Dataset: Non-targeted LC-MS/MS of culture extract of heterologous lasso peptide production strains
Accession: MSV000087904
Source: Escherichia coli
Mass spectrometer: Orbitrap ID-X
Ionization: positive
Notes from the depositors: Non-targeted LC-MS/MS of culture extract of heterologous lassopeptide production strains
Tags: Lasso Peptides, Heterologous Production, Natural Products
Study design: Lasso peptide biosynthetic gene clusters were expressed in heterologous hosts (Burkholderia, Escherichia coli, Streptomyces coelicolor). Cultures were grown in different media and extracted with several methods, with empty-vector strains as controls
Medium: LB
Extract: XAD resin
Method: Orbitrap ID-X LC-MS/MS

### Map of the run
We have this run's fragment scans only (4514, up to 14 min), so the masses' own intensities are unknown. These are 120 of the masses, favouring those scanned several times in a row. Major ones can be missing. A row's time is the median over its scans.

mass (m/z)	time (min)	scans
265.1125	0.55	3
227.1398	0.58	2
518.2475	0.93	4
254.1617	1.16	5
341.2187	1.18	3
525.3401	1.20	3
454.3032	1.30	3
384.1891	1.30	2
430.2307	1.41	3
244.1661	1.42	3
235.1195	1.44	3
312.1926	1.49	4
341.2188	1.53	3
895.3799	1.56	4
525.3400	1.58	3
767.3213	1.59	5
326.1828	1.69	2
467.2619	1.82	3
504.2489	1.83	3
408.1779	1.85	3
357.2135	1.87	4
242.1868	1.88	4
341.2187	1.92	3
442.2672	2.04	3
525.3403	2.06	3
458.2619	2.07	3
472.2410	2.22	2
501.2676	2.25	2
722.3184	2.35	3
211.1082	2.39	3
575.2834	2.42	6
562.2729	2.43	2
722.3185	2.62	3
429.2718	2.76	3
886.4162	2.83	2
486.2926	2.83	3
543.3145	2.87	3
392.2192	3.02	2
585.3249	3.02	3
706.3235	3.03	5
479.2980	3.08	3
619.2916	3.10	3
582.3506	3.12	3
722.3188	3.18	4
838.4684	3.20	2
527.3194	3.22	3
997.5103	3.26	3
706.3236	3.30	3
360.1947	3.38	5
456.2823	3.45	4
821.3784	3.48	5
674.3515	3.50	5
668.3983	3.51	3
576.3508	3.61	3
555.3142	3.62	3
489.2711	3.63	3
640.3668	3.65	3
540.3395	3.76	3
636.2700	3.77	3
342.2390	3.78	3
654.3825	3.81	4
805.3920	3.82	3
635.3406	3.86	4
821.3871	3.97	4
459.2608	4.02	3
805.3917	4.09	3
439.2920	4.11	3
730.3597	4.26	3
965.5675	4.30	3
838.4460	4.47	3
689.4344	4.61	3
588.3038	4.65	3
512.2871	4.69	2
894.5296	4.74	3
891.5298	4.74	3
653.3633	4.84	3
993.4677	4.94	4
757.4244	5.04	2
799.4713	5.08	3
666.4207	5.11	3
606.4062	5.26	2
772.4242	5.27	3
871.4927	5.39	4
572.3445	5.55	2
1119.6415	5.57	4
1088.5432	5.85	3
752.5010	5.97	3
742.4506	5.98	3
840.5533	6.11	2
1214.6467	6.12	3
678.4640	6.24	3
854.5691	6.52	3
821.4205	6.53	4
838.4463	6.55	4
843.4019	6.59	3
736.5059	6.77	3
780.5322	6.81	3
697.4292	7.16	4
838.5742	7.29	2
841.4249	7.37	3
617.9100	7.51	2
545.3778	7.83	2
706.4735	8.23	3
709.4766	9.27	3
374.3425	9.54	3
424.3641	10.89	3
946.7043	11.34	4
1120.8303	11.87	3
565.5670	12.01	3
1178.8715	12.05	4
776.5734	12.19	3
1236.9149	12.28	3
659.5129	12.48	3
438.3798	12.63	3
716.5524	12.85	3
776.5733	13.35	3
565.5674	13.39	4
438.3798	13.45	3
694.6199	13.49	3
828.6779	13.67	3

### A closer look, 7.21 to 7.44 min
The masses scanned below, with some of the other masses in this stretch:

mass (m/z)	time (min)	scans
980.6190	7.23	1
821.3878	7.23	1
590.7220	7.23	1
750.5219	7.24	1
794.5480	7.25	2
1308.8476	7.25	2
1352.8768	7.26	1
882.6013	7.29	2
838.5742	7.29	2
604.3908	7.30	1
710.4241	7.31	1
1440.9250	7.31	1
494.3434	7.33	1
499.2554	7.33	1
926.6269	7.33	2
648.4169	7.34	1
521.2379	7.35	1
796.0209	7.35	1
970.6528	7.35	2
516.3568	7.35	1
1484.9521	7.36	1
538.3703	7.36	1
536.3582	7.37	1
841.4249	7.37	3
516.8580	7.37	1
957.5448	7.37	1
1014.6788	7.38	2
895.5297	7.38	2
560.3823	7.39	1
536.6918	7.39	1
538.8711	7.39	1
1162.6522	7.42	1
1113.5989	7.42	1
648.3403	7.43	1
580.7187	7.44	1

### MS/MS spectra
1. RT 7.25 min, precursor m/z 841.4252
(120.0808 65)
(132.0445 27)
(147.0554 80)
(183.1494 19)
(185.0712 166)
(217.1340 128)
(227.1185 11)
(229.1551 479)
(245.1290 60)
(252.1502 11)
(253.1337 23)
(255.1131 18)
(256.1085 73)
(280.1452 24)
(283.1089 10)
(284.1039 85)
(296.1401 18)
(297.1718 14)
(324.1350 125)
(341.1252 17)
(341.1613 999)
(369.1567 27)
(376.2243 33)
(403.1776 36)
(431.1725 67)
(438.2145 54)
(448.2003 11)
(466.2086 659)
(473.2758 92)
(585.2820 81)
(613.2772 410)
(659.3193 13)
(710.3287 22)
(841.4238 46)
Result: Best ion formula, uncertain: C44H57N8O9+. (p = 0.53).
Fragment ions:
  120.0808 C8H10N+
  147.0554 C8H7N2O+
  185.0712 C11H9N2O+
  217.1340 C13H17N2O+
  229.1551 C11H21N2O3+
  245.1290 C14H17N2O2+
  256.1085 C14H14N3O2+
  284.1039 C15H14N3O3+
  324.1350 C18H18N3O3+
  613.2772 C33H37N6O6+
  841.4238 C44H57N8O9+ precursor

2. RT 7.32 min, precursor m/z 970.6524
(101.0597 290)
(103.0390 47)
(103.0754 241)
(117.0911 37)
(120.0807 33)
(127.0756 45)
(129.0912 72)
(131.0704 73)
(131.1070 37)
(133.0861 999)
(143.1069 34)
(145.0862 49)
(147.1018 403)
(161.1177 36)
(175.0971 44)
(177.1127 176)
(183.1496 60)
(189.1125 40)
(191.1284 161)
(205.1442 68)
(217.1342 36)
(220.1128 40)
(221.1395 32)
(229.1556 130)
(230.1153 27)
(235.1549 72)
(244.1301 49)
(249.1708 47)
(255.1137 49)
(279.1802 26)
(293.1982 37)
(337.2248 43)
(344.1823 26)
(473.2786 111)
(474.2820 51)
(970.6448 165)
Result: Small ions: 147.1018 C7H15O3+, 133.0861 C6H13O3+, 131.0704 C6H11O3+, 129.0912 C7H13O2+, 103.0754 C5H11O2+, 101.0597 C5H9O2+. No confident formula. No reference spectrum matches.

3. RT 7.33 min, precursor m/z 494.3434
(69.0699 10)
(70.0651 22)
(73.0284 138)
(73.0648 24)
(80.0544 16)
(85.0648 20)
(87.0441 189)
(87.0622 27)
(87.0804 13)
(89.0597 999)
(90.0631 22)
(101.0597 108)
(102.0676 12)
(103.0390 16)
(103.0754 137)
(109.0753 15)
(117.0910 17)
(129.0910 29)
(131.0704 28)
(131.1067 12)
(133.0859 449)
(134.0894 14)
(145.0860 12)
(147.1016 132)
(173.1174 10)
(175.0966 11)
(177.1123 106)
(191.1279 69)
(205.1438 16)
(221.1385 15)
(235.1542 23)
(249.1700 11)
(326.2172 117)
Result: Small ions: 147.1016 C7H15O3+, 133.0859 C6H13O3+, 103.0754 C5H11O2+, 101.0597 C5H9O2+, 89.0597 C4H9O2+, 87.0441 C4H7O2+, 73.0284 C3H5O2+. No confident formula. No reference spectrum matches.

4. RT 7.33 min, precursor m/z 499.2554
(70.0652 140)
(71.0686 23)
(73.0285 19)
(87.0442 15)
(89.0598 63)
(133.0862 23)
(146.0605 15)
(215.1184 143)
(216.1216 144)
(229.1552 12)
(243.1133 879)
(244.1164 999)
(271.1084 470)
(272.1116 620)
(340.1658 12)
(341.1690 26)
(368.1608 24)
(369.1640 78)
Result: Small ions: 89.0598 C4H9O2+, 70.0652 C4H8N+. Ranked ion formulas (unconfirmed): C26H35N4O6+, score 0.09. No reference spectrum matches.

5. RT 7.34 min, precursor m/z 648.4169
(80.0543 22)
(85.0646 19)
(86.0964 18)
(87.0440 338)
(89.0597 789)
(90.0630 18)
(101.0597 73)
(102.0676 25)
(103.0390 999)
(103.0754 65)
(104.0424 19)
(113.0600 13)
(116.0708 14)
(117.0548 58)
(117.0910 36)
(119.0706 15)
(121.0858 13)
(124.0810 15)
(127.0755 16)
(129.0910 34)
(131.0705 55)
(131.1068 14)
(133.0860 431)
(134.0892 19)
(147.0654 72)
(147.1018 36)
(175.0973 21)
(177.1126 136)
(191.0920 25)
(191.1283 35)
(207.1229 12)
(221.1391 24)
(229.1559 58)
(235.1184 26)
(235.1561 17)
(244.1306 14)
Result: C29H62NO14+; most likely C29H58O14 as [M+NH4]+. No structure assigned. (p = 0.99).
Fragment ions:
  87.0440 C4H7O2+
  89.0597 C4H9O2+
  101.0597 C5H9O2+
  103.0390 C4H7O3+
  103.0754 C5H11O2+
  117.0548 C5H9O3+
  131.0705 C6H11O3+
  133.0860 C6H13O3+
  147.0654 C6H11O4+
  177.1126 C8H17O4+
Candidates for C29H58O14 [M+NH4]+, with the chance of each:
  COCCOCCOCCOCCOCCOCCOCCOCCOCCOCCOCCOCC(=O)OC(C)(C)C (0.18)
  COC(=O)CCOCCOCCOCCOCCOCCOCCOCCOCCOCCOCCOCCOC(C)C (0.10)
  other (0.72)

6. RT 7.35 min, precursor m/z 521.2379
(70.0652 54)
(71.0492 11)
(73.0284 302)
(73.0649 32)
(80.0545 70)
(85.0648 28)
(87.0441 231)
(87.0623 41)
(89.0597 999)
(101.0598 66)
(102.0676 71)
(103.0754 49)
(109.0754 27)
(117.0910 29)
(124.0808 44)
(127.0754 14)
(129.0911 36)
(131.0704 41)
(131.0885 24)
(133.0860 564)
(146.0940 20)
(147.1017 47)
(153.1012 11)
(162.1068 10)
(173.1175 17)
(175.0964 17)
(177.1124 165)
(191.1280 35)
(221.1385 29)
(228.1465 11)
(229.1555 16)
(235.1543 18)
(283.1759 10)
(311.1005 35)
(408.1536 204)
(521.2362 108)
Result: Small ions: 133.0860 C6H13O3+, 101.0598 C5H9O2+, 89.0597 C4H9O2+, 87.0441 C4H7O2+, 73.0284 C3H5O2+, 70.0652 C4H8N+. No confident formula. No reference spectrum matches.

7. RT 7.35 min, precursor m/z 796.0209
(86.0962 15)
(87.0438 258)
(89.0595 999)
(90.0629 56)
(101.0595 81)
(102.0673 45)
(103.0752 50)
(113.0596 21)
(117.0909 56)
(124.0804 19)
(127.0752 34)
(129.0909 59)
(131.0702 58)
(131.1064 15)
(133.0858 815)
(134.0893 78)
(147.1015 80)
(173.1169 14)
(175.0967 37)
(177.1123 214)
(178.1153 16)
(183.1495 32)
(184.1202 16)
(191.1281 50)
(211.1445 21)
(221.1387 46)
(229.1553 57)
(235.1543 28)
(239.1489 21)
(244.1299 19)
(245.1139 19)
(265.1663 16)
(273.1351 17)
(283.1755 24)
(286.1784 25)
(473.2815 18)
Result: Small ions: 147.1015 C7H15O3+, 133.0858 C6H13O3+, 131.0702 C6H11O3+, 89.0595 C4H9O2+, 87.0438 C4H7O2+. No confident formula. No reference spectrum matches.

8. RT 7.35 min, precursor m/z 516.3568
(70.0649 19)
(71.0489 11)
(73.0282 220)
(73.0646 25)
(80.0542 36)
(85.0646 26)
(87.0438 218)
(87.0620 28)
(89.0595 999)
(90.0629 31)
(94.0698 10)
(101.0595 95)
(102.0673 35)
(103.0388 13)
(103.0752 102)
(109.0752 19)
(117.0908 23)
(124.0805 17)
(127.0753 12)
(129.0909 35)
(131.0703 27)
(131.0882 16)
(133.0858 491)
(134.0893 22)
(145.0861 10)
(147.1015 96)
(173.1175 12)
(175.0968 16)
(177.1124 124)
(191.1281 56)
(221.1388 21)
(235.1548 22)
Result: Best ion formula, uncertain: C24H54NO8S+. The call may need more than this one scan. (p = 0.65).
Fragment ions:
  73.0282 C3H5O2+
  87.0438 C4H7O2+
  89.0595 C4H9O2+
  101.0595 C5H9O2+
  103.0752 C5H11O2+
  133.0858 C6H13O3+
  147.1015 C7H15O3+
  177.1124 C8H17O4+
  191.1281 C9H19O4+

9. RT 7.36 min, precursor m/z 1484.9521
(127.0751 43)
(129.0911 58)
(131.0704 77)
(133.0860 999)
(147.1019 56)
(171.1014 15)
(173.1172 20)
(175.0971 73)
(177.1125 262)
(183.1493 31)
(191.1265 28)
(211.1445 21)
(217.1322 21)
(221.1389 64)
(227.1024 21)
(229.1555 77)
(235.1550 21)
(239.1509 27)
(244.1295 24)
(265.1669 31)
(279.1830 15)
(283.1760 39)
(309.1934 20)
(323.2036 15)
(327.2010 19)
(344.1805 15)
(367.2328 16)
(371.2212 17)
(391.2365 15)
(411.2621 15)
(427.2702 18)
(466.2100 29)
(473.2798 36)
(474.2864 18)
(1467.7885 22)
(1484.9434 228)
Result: Small ions: 147.1019 C7H15O3+, 133.0860 C6H13O3+, 131.0704 C6H11O3+, 129.0911 C7H13O2+. No confident formula. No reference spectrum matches.

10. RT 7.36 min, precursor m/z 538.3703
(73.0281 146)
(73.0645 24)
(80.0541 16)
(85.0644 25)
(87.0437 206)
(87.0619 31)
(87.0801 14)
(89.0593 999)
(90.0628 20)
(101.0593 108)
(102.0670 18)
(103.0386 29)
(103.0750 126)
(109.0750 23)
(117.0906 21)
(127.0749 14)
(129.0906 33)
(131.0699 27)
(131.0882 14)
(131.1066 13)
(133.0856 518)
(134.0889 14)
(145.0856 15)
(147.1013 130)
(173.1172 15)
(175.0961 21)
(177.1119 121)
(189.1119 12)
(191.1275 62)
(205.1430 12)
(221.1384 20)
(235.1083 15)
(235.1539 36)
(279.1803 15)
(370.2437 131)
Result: Small ions: 89.0593 C4H9O2+, 87.0437 C4H7O2+, 73.0281 C3H5O2+. No confident formula. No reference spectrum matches.

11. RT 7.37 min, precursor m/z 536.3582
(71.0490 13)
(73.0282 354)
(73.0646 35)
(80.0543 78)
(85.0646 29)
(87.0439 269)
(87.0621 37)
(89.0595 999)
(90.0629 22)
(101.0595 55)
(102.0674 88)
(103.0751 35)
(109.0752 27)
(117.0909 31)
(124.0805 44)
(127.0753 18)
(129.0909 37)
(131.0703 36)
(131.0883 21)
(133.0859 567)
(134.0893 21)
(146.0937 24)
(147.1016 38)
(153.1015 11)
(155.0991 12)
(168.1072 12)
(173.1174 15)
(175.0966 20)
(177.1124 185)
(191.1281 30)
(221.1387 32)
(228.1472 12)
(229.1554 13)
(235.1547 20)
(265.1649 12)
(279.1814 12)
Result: Best ion formula, uncertain: C30H50NO7+. The call may need more than this one scan. (p = 0.68).
Fragment ions:
  73.0282 C3H5O2+
  87.0439 C4H7O2+
  101.0595 C5H9O2+

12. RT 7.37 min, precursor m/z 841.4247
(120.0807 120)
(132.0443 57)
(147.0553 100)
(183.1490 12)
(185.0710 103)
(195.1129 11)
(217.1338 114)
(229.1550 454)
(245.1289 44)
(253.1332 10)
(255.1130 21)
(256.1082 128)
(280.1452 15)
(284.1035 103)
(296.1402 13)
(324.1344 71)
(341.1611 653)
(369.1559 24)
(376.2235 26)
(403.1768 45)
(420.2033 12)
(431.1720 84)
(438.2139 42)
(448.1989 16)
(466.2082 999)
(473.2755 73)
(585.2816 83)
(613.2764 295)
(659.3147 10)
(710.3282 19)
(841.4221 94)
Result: Best ion formula, uncertain: C44H57N8O9+. (p = 0.53).
Fragment ions:
  120.0807 C8H10N+
  132.0443 C8H6NO+
  147.0553 C8H7N2O+
  185.0710 C11H9N2O+
  217.1338 C13H17N2O+
  229.1550 C11H21N2O3+
  245.1289 C14H17N2O2+
  256.1082 C14H14N3O2+
  284.1035 C15H14N3O3+
  324.1344 C18H18N3O3+
  613.2764 C33H37N6O6+
  841.4221 C44H57N8O9+ precursor

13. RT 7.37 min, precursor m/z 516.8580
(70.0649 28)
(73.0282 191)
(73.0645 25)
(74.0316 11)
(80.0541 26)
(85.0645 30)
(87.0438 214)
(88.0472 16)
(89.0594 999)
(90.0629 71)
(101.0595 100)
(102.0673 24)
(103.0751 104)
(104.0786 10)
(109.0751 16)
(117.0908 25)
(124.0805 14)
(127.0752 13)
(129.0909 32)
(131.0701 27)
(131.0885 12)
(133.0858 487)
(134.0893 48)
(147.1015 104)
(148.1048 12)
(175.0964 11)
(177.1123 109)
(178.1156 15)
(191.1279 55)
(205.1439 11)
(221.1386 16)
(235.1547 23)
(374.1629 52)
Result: Small ions: 147.1015 C7H15O3+, 133.0858 C6H13O3+, 89.0594 C4H9O2+, 87.0438 C4H7O2+, 73.0282 C3H5O2+. No confident formula. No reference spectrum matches.

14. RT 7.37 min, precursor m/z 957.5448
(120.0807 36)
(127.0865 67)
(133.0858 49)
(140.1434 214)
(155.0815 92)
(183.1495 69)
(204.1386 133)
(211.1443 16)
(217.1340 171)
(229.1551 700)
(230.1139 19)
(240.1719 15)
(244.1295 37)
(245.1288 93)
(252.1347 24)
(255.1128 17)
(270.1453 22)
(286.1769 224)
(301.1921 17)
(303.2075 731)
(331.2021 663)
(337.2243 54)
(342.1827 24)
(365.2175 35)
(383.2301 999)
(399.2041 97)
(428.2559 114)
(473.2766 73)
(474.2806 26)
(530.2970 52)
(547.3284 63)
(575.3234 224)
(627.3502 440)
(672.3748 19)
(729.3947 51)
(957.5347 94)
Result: C51H73N8O10+; most likely C51H72N8O10 as [M+H]+. No structure assigned. (p = 0.78).
Fragment ions:
  127.0865 C6H11N2O+
  140.1434 C9H18N+
  155.0815 C7H11N2O2+
  183.1495 C10H19N2O+
  204.1386 C13H18NO+
  217.1340 C13H17N2O+
  229.1551 C11H21N2O3+
  245.1288 C14H17N2O2+
  303.2075 C18H27N2O2+
  331.2021 C19H27N2O3+
  337.2243 C17H29N4O3+
  957.5347 C51H73N8O10+ precursor

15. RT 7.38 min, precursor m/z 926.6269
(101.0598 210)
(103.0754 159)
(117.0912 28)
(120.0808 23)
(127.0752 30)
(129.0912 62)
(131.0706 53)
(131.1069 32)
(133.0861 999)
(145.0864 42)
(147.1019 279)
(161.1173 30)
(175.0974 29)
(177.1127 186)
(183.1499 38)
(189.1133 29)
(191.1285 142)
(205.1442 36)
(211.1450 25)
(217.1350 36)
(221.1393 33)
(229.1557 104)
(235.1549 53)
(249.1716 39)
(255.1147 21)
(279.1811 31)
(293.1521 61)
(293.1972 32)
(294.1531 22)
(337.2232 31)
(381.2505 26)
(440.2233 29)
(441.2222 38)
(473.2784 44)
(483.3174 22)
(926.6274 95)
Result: Small ions: 147.1019 C7H15O3+, 133.0861 C6H13O3+, 131.0706 C6H11O3+, 129.0912 C7H13O2+, 103.0754 C5H11O2+, 101.0598 C5H9O2+. No confident formula. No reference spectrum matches.

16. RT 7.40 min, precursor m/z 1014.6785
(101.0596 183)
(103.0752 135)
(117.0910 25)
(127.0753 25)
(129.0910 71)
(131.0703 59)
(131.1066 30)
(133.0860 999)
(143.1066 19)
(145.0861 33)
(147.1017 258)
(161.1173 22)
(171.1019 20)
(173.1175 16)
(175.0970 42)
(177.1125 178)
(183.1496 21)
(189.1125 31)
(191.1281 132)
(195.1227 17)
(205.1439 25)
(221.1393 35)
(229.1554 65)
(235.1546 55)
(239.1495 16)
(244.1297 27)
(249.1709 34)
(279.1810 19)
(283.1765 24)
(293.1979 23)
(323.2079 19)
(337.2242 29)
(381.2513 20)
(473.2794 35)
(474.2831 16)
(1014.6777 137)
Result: Small ions: 147.1017 C7H15O3+, 133.0860 C6H13O3+, 131.0703 C6H11O3+, 129.0910 C7H13O2+, 101.0596 C5H9O2+. No confident formula. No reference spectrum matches.

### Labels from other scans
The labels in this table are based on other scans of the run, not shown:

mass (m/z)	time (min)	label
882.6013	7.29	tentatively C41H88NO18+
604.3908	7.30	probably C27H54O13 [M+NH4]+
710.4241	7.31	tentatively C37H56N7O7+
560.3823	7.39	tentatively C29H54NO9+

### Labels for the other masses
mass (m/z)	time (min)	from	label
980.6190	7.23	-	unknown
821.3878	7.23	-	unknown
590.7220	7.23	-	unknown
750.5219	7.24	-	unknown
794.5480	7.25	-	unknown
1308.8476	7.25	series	probably an ethoxylated polymer, in a series 44.026 Da apart in neutral mass
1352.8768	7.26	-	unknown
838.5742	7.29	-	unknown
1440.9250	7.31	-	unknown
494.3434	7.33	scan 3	unknown
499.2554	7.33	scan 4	unknown
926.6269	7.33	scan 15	unknown
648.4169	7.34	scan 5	probably C29H58O14 [M+NH4]+
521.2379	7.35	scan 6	unknown
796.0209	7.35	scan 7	unknown
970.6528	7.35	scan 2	unknown
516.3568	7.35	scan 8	tentatively C24H54NO8S+
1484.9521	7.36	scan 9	unknown
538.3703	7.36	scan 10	unknown
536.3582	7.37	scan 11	tentatively C30H50NO7+
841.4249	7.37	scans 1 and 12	tentatively C44H57N8O9+
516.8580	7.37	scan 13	unknown
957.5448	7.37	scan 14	probably C51H72N8O10 [M+H]+
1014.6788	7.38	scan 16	unknown
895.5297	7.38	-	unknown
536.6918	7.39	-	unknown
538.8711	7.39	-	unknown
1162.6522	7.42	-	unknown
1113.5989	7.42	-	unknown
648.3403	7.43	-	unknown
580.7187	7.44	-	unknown